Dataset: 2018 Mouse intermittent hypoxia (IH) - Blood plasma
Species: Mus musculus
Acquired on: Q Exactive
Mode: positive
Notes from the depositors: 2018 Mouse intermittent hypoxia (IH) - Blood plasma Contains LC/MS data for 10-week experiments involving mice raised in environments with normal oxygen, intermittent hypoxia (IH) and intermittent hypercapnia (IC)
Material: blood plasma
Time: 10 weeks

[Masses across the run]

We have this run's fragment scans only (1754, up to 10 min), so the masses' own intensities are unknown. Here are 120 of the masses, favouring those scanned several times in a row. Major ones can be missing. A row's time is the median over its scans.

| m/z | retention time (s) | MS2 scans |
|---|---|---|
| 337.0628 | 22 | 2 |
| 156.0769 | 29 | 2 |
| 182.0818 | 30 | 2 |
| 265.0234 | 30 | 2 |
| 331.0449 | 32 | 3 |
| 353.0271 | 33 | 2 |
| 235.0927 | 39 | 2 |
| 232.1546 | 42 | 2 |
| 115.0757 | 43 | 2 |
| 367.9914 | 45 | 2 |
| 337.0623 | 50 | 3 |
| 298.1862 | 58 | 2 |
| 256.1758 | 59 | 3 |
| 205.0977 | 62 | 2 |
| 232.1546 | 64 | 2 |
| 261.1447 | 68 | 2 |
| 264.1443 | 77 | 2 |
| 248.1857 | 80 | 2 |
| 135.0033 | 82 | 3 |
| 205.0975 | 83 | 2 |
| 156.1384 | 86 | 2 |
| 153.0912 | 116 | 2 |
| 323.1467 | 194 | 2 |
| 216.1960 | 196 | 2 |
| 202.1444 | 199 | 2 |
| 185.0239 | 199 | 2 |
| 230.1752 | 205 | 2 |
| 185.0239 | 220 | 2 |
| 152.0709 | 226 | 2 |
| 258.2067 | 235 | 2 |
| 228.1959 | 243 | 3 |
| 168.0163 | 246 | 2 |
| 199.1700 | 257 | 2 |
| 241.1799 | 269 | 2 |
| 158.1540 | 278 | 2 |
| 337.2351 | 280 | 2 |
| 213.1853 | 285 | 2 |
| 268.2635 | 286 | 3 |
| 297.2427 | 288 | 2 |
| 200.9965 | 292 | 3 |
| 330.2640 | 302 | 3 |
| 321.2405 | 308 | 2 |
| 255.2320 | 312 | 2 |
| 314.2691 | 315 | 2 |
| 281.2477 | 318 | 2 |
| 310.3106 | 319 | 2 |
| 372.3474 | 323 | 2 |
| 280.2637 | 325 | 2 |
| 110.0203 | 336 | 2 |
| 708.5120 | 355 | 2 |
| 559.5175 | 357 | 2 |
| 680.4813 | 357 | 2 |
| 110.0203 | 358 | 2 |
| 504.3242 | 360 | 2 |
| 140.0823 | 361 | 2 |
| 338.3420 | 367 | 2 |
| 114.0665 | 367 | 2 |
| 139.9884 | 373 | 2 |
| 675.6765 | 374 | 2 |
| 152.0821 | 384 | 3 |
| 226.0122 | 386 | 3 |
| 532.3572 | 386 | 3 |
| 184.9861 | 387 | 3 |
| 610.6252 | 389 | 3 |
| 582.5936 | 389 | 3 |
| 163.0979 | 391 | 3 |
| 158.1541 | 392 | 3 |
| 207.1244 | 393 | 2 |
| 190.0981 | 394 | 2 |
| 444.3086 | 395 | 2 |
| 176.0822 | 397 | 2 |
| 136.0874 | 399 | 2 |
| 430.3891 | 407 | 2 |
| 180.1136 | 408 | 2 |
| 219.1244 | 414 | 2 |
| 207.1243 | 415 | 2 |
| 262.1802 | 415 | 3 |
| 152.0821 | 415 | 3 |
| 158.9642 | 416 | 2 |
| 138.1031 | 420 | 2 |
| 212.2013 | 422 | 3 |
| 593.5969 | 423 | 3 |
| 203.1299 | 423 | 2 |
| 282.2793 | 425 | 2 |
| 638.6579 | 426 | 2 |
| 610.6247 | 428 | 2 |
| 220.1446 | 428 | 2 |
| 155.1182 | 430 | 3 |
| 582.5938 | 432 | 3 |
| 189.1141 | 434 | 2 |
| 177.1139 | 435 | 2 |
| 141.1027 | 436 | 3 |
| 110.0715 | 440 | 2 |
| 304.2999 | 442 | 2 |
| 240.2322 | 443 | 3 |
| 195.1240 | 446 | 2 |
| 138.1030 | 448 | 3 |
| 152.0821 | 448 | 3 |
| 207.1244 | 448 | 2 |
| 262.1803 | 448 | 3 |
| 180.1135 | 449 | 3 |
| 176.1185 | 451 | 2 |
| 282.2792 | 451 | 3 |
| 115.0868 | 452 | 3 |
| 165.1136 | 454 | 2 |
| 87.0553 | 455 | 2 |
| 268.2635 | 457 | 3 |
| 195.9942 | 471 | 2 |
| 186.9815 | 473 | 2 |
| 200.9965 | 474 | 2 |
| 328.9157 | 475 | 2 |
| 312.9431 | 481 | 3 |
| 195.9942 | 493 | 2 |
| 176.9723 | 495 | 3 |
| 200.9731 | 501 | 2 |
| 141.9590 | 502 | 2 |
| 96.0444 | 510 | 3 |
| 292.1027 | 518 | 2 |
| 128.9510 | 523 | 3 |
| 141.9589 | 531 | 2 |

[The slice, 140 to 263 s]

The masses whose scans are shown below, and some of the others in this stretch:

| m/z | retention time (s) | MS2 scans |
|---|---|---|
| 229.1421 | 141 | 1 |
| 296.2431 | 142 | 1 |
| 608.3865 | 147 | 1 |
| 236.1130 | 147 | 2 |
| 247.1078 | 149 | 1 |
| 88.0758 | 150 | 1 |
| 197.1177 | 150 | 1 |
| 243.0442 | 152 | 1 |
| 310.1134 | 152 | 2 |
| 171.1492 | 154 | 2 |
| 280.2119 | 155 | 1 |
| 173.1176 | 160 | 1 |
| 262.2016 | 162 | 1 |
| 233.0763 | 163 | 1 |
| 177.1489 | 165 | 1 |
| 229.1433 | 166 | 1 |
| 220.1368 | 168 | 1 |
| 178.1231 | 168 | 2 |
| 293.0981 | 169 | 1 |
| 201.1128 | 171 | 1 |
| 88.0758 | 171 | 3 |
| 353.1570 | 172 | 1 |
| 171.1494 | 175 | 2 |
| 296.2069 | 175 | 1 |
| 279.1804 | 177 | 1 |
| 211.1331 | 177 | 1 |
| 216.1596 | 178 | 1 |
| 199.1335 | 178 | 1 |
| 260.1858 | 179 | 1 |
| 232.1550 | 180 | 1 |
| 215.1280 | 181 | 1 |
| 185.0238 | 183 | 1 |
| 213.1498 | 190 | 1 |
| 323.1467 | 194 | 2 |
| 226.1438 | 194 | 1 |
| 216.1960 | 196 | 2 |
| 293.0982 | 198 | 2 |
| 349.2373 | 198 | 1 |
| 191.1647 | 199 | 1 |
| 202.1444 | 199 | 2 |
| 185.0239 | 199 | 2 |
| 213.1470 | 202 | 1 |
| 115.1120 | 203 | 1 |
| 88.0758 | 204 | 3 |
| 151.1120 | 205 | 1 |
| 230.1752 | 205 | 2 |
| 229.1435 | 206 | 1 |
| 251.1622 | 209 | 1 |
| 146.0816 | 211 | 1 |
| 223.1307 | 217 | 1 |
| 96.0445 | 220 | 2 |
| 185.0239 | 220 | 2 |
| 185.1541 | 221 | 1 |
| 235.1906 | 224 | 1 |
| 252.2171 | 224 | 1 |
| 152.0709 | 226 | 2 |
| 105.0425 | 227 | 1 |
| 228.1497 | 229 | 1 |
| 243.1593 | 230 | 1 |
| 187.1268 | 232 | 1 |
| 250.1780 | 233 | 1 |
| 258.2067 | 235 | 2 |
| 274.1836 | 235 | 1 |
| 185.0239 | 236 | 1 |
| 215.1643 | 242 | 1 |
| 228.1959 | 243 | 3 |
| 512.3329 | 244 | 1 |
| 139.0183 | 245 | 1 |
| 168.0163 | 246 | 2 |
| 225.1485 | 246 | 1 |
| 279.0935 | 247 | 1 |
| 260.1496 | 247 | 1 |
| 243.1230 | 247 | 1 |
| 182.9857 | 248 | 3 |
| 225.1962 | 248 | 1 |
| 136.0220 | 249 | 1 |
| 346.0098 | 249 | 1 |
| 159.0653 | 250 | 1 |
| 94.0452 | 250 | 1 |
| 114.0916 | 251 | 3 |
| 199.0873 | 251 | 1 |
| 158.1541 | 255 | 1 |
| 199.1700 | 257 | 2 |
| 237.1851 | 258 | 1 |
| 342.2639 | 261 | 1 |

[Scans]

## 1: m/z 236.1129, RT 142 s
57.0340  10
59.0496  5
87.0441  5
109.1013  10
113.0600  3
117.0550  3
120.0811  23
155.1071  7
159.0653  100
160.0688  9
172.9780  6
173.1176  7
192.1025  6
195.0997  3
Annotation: The ion is C9H18NO6+.
Peaks: 57.0340 C3H5O+; 59.0496 C3H7O+; 87.0441 C4H7O2+; 109.1013 C8H13+; 159.0653 C7H11O4+

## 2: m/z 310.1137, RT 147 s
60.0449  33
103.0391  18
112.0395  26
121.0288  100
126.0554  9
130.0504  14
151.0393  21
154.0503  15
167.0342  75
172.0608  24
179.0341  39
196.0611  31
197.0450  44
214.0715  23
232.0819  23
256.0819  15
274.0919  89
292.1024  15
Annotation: Neutral formula C11H19NO9 ([M+H]+); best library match N-acetylneuraminate, SMILES CC(O)=NC1C(O)CC(O)(C(=O)O)OC1C(O)C(O)CO. Alternative with the same formula: Aceneuramic acid (CC(=O)NC(C(O)CC(=O)C(=O)O)C(O)C(O)C(O)CO). Compound class: Organic oxygen compounds > Organooxygen compounds.
Peaks: 60.0449 C2H6NO+; 103.0391 C4H7O3+; 112.0395 C5H6NO2+; 121.0288 C7H5O2+; 126.0554 C6H8NO2+; 130.0504 C5H8NO3+; 151.0393 C8H7O3+; 154.0503 C7H8NO3+; 167.0342 C8H7O4+; 172.0608 C7H10NO4+; 179.0341 C9H7O4+; 196.0611 C9H10NO4+; 197.0450 C9H9O5+; 214.0715 C9H12NO5+; 232.0819 C9H14NO6+; 256.0819 C11H14NO6+; 274.0919 C11H16NO7+; 292.1024 C11H18NO8+

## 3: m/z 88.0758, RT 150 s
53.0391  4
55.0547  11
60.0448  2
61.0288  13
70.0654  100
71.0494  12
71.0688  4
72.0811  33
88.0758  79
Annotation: C4H10NO+; most likely C4H9NO as [M+H]+. No structure assigned.
Peaks: 70.0654 C4H8N+; 71.0494 C4H7O+; 88.0758 precursor
Chance of each structure for C4H9NO [M+H]+: Isobutyramide, CC(C)C(N)=O: 0.38; 3-aminobutan-2-one, CC(=O)C(C)N: 0.05; not listed: 0.57

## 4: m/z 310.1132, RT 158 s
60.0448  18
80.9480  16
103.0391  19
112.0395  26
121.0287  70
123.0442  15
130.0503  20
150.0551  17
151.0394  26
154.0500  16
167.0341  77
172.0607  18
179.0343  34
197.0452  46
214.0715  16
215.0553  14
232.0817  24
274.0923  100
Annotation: [M+H]+, C11H19NO9, CC(O)=NC1C(O)CC(O)(C(=O)O)OC1C(O)C(O)CO, N-acetylneuraminate [level 2] Alternative with the same formula: Aceneuramic acid (CC(=O)NC(C(O)CC(=O)C(=O)O)C(O)C(O)C(O)CO).
Peaks: 60.0448 C2H6NO+; 103.0391 C4H7O3+; 112.0395 C5H6NO2+; 121.0287 C7H5O2+; 123.0442 C7H7O2+; 130.0503 C5H8NO3+; 150.0551 C8H8NO2+; 151.0394 C8H7O3+; 154.0500 C7H8NO3+; 167.0341 C8H7O4+; 172.0607 C7H10NO4+; 179.0343 C9H7O4+; 197.0452 C9H9O5+; 214.0715 C9H12NO5+; 215.0553 C9H11O6+; 232.0817 C9H14NO6+; 274.0923 C11H16NO7+

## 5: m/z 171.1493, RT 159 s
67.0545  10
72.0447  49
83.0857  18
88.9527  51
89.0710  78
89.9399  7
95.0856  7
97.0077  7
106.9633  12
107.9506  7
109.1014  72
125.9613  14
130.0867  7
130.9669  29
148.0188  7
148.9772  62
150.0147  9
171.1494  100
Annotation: The ion is C9H19N2O+.
Peaks: 67.0545 C5H7+; 72.0447 C3H6NO+; 83.0857 C6H11+; 89.0710 C3H9N2O+; 95.0856 C7H11+; 109.1014 C8H13+; 171.1494 precursor
Chance of each structure for C9H18N2O [M+H]+: 3-Cyclohexyl-1,1-dimethylurea, CN(C)C(=O)NC1CCCCC1: 0.37; not listed: 0.63

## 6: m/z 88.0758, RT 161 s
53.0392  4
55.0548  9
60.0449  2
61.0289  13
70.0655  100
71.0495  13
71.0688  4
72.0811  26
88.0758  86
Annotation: C4H10NO+; most likely C4H9NO as [M+H]+. No structure assigned.
Peaks: 53.0392 C4H5+; 70.0655 C4H8N+; 71.0495 C4H7O+; 88.0758 precursor
Chance of each structure for C4H9NO [M+H]+: Isobutyramide, CC(C)C(N)=O: 0.38; 3-aminobutan-2-one, CC(=O)C(C)N: 0.05; not listed: 0.57

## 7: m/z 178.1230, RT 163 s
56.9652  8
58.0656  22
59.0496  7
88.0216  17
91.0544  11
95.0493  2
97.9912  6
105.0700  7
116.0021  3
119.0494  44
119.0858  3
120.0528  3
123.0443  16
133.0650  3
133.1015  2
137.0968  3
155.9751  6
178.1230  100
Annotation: The ion is C11H16NO+.
Peaks: 58.0656 C3H8N+; 59.0496 C3H7O+; 91.0544 C7H7+; 95.0493 C6H7O+; 105.0700 C8H9+; 119.0494 C8H7O+; 119.0858 C9H11+; 133.0650 C9H9O+; 133.1015 C10H13+; 137.0968 C9H13O+; 178.1230 precursor
Chance of each structure for C11H16NO [M]+: (2-formylphenyl)methyl-trimethylazanium, C[N+](C)(C)Cc1ccccc1C=O: 0.13; trimethyl(phenacyl)azanium, C[N+](C)(C)CC(=O)c1ccccc1: 0.09; [(E)-2-(4-hydroxyphenyl)ethenyl]-trimethylazanium, C[N+](C)(C)C=Cc1ccc(O)cc1: 0.03; not listed: 0.75

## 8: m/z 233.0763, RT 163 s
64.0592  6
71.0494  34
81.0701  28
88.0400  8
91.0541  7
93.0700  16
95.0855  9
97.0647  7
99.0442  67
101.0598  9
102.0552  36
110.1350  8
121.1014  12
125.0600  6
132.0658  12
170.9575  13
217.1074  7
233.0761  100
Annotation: Low-mass fragments fit 132.0658 C5H10NO3+, 102.0552 C4H8NO2+, 101.0598 C5H9O2+, 99.0442 C5H7O2+, 93.0700 C7H9+, 91.0541 C7H7+, 81.0701 C6H9+, 71.0494 C4H7O+. Ranked ion formulas (unconfirmed): C8H13N2O6+, score 0.10. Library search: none.

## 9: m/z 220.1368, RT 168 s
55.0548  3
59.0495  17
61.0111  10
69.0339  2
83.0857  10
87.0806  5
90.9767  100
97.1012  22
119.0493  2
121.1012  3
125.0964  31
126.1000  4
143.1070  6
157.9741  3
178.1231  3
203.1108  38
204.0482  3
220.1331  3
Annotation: The ion is C10H22NO2S+.
Peaks: 59.0495 C3H7O+; 61.0111 C2H5S+; 83.0857 C6H11+; 87.0806 C5H11O+; 97.1012 C7H13+; 125.0964 C8H13O+; 143.1070 C8H15O2+; 203.1108 C10H19O2S+

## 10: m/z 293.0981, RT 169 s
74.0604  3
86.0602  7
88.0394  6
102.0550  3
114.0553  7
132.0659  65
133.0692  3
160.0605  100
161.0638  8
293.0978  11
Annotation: EDTA, C10H16N2O8, [M+H]+, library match (level 2). SMILES O=C(O)CN(CCN(CC(=O)O)CC(=O)O)CC(=O)O. Compound class: Carboxylic acids and derivatives.
Peaks: 74.0604 C3H8NO+; 86.0602 C4H8NO+; 88.0394 C3H6NO2+; 102.0550 C4H8NO2+; 114.0553 C5H8NO2+; 132.0659 C5H10NO3+; 160.0605 C6H10NO4+ from *CCN(CC(=O)O)CC(=O)O; 293.0978 precursor

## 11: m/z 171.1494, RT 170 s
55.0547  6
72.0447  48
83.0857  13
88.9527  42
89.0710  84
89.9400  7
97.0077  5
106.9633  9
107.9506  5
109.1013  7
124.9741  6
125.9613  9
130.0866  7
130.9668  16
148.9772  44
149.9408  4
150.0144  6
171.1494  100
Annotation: The ion is C9H19N2O+.
Peaks: 55.0547 C4H7+; 72.0447 C3H6NO+; 83.0857 C6H11+; 89.0710 C3H9N2O+; 109.1013 C8H13+; 171.1494 precursor
Chance of each structure for C9H18N2O [M+H]+: 3-Cyclohexyl-1,1-dimethylurea, CN(C)C(=O)NC1CCCCC1: 0.38; not listed: 0.62

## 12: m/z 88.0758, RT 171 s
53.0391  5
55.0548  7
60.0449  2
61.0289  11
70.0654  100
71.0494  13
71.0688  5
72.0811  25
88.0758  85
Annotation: C4H10NO+; most likely C4H9NO as [M+H]+. No structure assigned.
Peaks: 53.0391 C4H5+; 70.0654 C4H8N+; 71.0494 C4H7O+; 88.0758 precursor
Chance of each structure for C4H9NO [M+H]+: Isobutyramide, CC(C)C(N)=O: 0.38; 3-aminobutan-2-one, CC(=O)C(C)N: 0.05; not listed: 0.57

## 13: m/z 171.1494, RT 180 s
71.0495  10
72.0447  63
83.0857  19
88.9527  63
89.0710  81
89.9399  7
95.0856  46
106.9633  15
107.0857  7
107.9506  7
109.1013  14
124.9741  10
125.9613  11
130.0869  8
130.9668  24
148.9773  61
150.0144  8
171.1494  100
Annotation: The ion is C9H19N2O+.
Peaks: 71.0495 C4H7O+; 72.0447 C3H6NO+; 83.0857 C6H11+; 89.0710 C3H9N2O+; 95.0856 C7H11+; 107.0857 C8H11+; 109.1013 C8H13+; 171.1494 precursor
Chance of each structure for C9H18N2O [M+H]+: 3-Cyclohexyl-1,1-dimethylurea, CN(C)C(=O)NC1CCCCC1: 0.38; not listed: 0.62

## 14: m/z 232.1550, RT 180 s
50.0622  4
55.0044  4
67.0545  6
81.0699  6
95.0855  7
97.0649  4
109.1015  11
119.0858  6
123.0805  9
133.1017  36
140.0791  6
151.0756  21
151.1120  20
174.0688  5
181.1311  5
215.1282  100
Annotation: Best ion formula, uncertain: C11H22NO4+.
Peaks: 67.0545 C5H7+; 81.0699 C6H9+; 95.0855 C7H11+; 97.0649 C6H9O+; 109.1015 C8H13+; 119.0858 C9H11+; 123.0805 C8H11O+; 133.1017 C10H13+; 151.0756 C9H11O2+; 151.1120 C10H15O+; 215.1282 C11H19O4+

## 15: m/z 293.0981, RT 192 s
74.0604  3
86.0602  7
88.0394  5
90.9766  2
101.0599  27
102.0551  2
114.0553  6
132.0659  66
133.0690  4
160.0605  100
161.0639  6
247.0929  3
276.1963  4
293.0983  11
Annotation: [M+H]+ of EDTA (C10H16N2O8); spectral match. O=C(O)CN(CCN(CC(=O)O)CC(=O)O)CC(=O)O. Class: Organic acids and derivatives / Carboxylic acids and derivatives.
Peaks: 74.0604 C3H8NO+; 86.0602 C4H8NO+; 88.0394 C3H6NO2+; 102.0551 C4H8NO2+; 114.0553 C5H8NO2+; 132.0659 C5H10NO3+; 160.0605 C6H10NO4+ from *CCN(CC(=O)O)CC(=O)O; 247.0929 C9H15N2O6+; 293.0983 precursor

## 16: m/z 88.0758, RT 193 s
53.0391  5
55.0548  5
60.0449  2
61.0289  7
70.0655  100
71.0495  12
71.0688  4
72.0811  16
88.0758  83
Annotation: The ion is C4H10NO+.
Peaks: 53.0391 C4H5+; 70.0655 C4H8N+; 71.0495 C4H7O+; 88.0758 precursor

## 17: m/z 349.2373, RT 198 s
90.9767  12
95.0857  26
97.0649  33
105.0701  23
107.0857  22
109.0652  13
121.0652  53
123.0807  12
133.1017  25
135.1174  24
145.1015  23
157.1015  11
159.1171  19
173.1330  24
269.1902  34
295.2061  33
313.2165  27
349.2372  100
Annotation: [M+H]+ of C21H32O4; best candidate, uncertain: 20beta-dihydrocorticosterone, CC12CCC(=O)C=C1CCC1C2C(O)CC2(C)C(C(O)CO)CCC12. Class: Steroids and steroid derivatives.
Peaks: 95.0857 C7H11+; 97.0649 C6H9O+; 105.0701 C8H9+; 107.0857 C8H11+; 109.0652 C7H9O+; 121.0652 C8H9O+; 123.0807 C8H11O+; 133.1017 C10H13+; 135.1174 C10H15+; 145.1015 C11H13+; 157.1015 C12H13+; 159.1171 C12H15+; 173.1330 C13H17+; 269.1902 C19H25O+; 295.2061 C21H27O+; 313.2165 C21H29O2+; 349.2372 precursor
Chance of each structure for C21H32O4 [M+H]+: 20beta-dihydrocorticosterone, CC12CCC(=O)C=C1CCC1C2C(O)CC2(C)C(C(O)CO)CCC12: 0.50; CC12CCC3C(CCC4=CC(=O)CC(O)C43C)C1CCC2C(O)CO: 0.05; not listed: 0.45

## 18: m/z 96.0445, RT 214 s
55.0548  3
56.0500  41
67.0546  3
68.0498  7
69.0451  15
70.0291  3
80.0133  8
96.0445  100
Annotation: C5H6NO+; most likely C5H5NO as [M+H]+. No structure assigned.
Peaks: 68.0498 C4H6N+; 70.0291 C3H4NO+; 80.0133 C4H2NO+; 96.0445 precursor
Chance of each structure for C5H5NO [M+H]+: 3-hydroxypyridine, Oc1cccnc1: 0.06; 4-Pyridinol, O=c1cc[nH]cc1: 0.04; not listed: 0.90

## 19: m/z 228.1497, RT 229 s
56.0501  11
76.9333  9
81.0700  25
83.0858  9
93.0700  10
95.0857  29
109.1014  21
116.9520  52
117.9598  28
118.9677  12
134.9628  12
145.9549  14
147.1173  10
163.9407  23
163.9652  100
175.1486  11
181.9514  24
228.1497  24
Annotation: Low-mass fragments fit 147.1173 C11H15+, 109.1014 C8H13+, 95.0857 C7H11+, 93.0700 C7H9+, 83.0858 C6H11+, 81.0700 C6H9+, 56.0501 C3H6N+. No confident formula. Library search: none.

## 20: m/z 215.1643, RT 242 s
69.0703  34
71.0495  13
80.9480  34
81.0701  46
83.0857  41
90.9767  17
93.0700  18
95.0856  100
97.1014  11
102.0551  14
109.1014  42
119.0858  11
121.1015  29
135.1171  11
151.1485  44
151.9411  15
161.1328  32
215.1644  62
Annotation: C12H23O3+; most likely C12H22O3 as [M+H]+. No structure assigned.
Peaks: 69.0703 C5H9+; 71.0495 C4H7O+; 81.0701 C6H9+; 83.0857 C6H11+; 93.0700 C7H9+; 95.0856 C7H11+; 97.1014 C7H13+; 109.1014 C8H13+; 119.0858 C9H11+; 121.1015 C9H13+; 135.1171 C10H15+; 151.1485 C11H19+; 161.1328 C12H17+; 215.1644 precursor

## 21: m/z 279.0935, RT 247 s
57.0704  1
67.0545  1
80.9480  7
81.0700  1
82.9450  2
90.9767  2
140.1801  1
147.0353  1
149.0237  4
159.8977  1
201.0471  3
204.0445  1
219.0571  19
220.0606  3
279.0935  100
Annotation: Best ion formula, uncertain: C18H16OP+. This scan alone may not settle the call.

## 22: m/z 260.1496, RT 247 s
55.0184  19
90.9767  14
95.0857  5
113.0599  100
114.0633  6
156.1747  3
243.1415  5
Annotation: [M+NH4]+ of C12H18O5; best candidate, uncertain: C=C(C)C(=O)OCCOCCOC(=O)C(=C)C.
Peaks: 55.0184 C3H3O+; 95.0857 C7H11+; 113.0599 C6H9O2+
Chance of each structure for C12H18O5 [M+NH4]+: C=C(C)C(=O)OCCOCCOC(=O)C(=C)C: 0.52; not listed: 0.48

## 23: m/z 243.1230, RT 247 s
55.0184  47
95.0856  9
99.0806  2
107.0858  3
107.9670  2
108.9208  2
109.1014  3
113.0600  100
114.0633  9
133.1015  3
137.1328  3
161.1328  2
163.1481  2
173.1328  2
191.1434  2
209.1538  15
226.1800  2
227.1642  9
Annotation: Comes out with scan 22, and the two masses fit one molecule, C12H18O5, as [M+NH4]+ there and [M+H]+ here. That would make the ion C12H19O5+.
Peaks: 55.0184 C3H3O+; 95.0856 C7H11+; 113.0600 C6H9O2+
Chance of each structure for C12H18O5 [M+H]+: 1-(2-prop-2-enoyloxypropoxy)propan-2-yl prop-2-enoate, C=CC(=O)OC(C)COCC(C)OC(=O)C=C: 0.07; 1-(1-prop-2-enoyloxypropoxy)propan-2-yl prop-2-enoate, C=CC(=O)OC(C)COC(CC)OC(=O)C=C: 0.06; not listed: 0.87

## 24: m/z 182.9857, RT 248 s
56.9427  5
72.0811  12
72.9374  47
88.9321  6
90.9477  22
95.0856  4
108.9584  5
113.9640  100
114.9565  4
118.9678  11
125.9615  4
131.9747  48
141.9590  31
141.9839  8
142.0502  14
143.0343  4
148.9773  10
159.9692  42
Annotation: Likely inorganic or metal-containing ion.

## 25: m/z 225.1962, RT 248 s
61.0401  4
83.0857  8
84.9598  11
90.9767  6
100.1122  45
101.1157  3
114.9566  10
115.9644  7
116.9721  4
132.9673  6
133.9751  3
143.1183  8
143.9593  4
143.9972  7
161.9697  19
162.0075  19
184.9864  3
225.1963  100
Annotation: Likely Dicyclohexylurea, O=C(NC1CCCCC1)NC1CCCCC1 (C13H24N2O, [M+H]+).

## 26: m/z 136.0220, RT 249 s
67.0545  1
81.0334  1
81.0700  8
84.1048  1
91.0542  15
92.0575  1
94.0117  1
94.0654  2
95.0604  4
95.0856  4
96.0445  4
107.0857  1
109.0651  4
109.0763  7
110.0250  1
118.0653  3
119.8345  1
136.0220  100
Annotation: No confident formula. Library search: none.

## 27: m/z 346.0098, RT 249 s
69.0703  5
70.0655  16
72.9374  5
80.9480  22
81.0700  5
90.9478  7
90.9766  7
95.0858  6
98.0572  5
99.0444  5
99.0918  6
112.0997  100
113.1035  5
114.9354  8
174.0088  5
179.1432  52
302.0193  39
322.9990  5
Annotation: Reads as iron adduct ion (FeC10H14N2O8+). This scan alone may not settle the call.

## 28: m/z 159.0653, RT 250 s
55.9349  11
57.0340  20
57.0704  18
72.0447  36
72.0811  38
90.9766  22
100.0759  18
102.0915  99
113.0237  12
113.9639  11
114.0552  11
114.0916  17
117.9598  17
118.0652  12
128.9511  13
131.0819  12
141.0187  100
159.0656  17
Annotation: The ion is C7H11O4+. Possibly formed in the source. Much of the strong signal is not assigned to this ion.

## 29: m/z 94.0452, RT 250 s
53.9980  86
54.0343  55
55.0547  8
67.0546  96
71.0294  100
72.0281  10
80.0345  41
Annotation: No confident formula. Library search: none.

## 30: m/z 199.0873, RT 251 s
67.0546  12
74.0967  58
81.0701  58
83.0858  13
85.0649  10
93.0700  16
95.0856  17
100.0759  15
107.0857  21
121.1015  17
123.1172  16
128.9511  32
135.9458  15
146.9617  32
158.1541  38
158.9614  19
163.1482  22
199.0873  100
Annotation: Best ion formula, uncertain: C12H11N2O+. The call may need more than this one scan.

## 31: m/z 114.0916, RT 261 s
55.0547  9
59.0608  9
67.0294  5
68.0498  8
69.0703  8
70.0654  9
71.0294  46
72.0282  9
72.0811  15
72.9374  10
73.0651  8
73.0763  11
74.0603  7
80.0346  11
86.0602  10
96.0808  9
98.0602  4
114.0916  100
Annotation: C6H12NO+; most likely C6H11NO as [M+H]+. No structure assigned.

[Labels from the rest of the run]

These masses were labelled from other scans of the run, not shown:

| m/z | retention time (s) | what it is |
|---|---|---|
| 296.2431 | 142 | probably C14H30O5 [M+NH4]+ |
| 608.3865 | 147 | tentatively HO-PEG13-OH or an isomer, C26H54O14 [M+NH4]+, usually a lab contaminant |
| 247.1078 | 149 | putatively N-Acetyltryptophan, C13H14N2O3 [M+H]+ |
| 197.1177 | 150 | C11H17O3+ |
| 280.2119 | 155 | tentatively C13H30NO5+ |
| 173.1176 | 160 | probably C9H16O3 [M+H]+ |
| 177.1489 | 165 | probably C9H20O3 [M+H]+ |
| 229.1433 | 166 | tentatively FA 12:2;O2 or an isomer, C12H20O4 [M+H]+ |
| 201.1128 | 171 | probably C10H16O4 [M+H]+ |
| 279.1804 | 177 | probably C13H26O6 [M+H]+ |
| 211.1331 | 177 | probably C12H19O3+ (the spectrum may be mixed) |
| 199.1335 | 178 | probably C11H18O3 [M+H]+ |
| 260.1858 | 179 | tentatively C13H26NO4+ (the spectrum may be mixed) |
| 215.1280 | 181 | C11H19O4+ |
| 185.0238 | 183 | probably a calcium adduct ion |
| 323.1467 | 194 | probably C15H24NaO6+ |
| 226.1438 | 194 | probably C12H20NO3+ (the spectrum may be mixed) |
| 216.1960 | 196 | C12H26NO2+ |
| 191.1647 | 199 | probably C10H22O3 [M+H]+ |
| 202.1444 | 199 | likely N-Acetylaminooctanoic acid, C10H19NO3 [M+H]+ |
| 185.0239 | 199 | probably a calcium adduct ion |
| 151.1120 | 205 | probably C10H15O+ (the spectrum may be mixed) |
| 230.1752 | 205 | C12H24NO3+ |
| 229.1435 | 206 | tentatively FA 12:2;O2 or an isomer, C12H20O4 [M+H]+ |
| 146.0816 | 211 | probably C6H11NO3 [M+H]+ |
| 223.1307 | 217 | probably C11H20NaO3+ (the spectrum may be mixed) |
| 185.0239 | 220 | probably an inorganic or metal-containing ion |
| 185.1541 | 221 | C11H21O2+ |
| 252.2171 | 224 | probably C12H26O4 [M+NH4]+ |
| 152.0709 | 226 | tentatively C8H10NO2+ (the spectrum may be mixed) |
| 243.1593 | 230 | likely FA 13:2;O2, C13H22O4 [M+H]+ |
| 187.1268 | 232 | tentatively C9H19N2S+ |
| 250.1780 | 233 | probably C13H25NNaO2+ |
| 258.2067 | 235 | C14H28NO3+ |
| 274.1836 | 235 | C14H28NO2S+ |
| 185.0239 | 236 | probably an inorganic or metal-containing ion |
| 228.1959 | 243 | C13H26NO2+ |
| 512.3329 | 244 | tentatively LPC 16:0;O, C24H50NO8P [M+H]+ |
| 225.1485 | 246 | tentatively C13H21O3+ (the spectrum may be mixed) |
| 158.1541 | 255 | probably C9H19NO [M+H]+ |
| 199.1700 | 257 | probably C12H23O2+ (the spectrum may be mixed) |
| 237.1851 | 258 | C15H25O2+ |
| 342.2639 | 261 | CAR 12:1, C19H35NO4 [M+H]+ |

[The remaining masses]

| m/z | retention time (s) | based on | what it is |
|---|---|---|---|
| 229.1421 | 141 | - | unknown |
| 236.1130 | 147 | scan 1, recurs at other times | C9H18NO6+ (perhaps background, or a peak's tail) |
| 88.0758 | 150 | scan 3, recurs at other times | probably C4H9NO [M+H]+ (perhaps background, or a peak's tail) |
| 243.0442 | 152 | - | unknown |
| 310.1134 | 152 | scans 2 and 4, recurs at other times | putatively N-acetylneuraminate or an isomer, C11H19NO9 [M+H]+ (perhaps background, or a peak's tail) |
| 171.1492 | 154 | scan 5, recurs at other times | C9H19N2O+ (perhaps background, or a peak's tail) |
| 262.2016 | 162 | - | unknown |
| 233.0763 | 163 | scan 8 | unknown |
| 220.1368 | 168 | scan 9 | C10H22NO2S+ |
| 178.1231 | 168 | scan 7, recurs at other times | C11H16NO+ (perhaps background, or a peak's tail) |
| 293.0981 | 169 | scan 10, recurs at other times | putatively EDTA, C10H16N2O8 [M+H]+, usually a lab contaminant (perhaps background, or a peak's tail) |
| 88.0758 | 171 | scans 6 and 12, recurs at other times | probably C4H9NO [M+H]+ (perhaps background, or a peak's tail) |
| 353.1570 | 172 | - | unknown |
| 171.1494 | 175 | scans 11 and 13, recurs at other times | C9H19N2O+ (perhaps background, or a peak's tail) |
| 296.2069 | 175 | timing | probably [M+NH4]+ of the molecule that gives 279.1804 (C13H26O6) |
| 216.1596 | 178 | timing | probably [M+NH4]+ of the molecule that gives 199.1335 (C11H18O3) |
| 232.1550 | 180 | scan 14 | tentatively C11H22NO4+ |
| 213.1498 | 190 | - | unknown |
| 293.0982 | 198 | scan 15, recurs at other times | putatively EDTA, C10H16N2O8 [M+H]+, usually a lab contaminant (perhaps background, or a peak's tail) |
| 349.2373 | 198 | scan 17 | tentatively 20beta-dihydrocorticosterone, C21H32O4 [M+H]+ |
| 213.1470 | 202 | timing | probably [M+Na]+ of the molecule that gives 191.1647 (C10H22O3) |
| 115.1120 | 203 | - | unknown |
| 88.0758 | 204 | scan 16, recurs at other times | C4H10NO+ (perhaps background, or a peak's tail) |
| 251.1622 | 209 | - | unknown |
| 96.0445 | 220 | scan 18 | probably C5H5NO [M+H]+ |
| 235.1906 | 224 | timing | probably [M+H]+ of the molecule that gives 252.2171 (C12H26O4) |
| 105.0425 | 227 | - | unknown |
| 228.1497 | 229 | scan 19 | unknown |
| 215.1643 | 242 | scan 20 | probably C12H22O3 [M+H]+ |
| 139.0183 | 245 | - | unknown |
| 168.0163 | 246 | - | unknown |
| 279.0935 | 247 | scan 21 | tentatively C18H16OP+ |
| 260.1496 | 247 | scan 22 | tentatively C=C(C)C(=O)OCCOCCOC(=O)C(=C)C, C12H18O5 [M+NH4]+, usually a lab contaminant |
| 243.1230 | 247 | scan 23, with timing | probably [M+H]+ of the molecule that gives 260.1496 (tentatively C=C(C)C(=O)OCCOCCOC(=O)C(=C)C), usually a lab contaminant |
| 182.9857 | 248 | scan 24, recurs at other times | probably an inorganic or metal-containing ion (perhaps background, or a peak's tail) |
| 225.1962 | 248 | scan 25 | likely Dicyclohexylurea, C13H24N2O [M+H]+, usually a lab contaminant |
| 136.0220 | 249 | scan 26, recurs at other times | unknown (perhaps background, or a peak's tail) |
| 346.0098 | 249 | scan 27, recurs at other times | probably an iron adduct ion (perhaps background, or a peak's tail) |
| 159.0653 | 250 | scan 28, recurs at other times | probably C7H11O4+ (the spectrum may be mixed) (perhaps background, or a peak's tail) |
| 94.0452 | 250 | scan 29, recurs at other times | unknown (perhaps background, or a peak's tail) |
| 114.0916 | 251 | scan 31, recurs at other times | probably C6H11NO [M+H]+ (perhaps background, or a peak's tail) |
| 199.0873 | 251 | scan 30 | tentatively C12H11N2O+ |

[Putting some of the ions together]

- At 177 s, 2 masses probably come from one molecule, C13H26O6: 279.1804 [M+H]+ and 296.2069 [M+NH4]+.
- At 178 s, 2 masses probably come from one molecule, C11H18O3: 199.1335 [M+H]+ and 216.1596 [M+NH4]+.
- At 199 s, 2 masses probably come from one molecule, C10H22O3: 191.1647 [M+H]+ and 213.1470 [M+Na]+.
- At 224 s, 2 masses probably come from one molecule, C12H26O4: 252.2171 [M+NH4]+ and 235.1906 [M+H]+.
- At 247 s, 2 masses probably come from one molecule, tentatively C=C(C)C(=O)OCCOCCOC(=O)C(=C)C (C12H18O5), usually a lab contaminant: 260.1496 [M+NH4]+ and 243.1230 [M+H]+.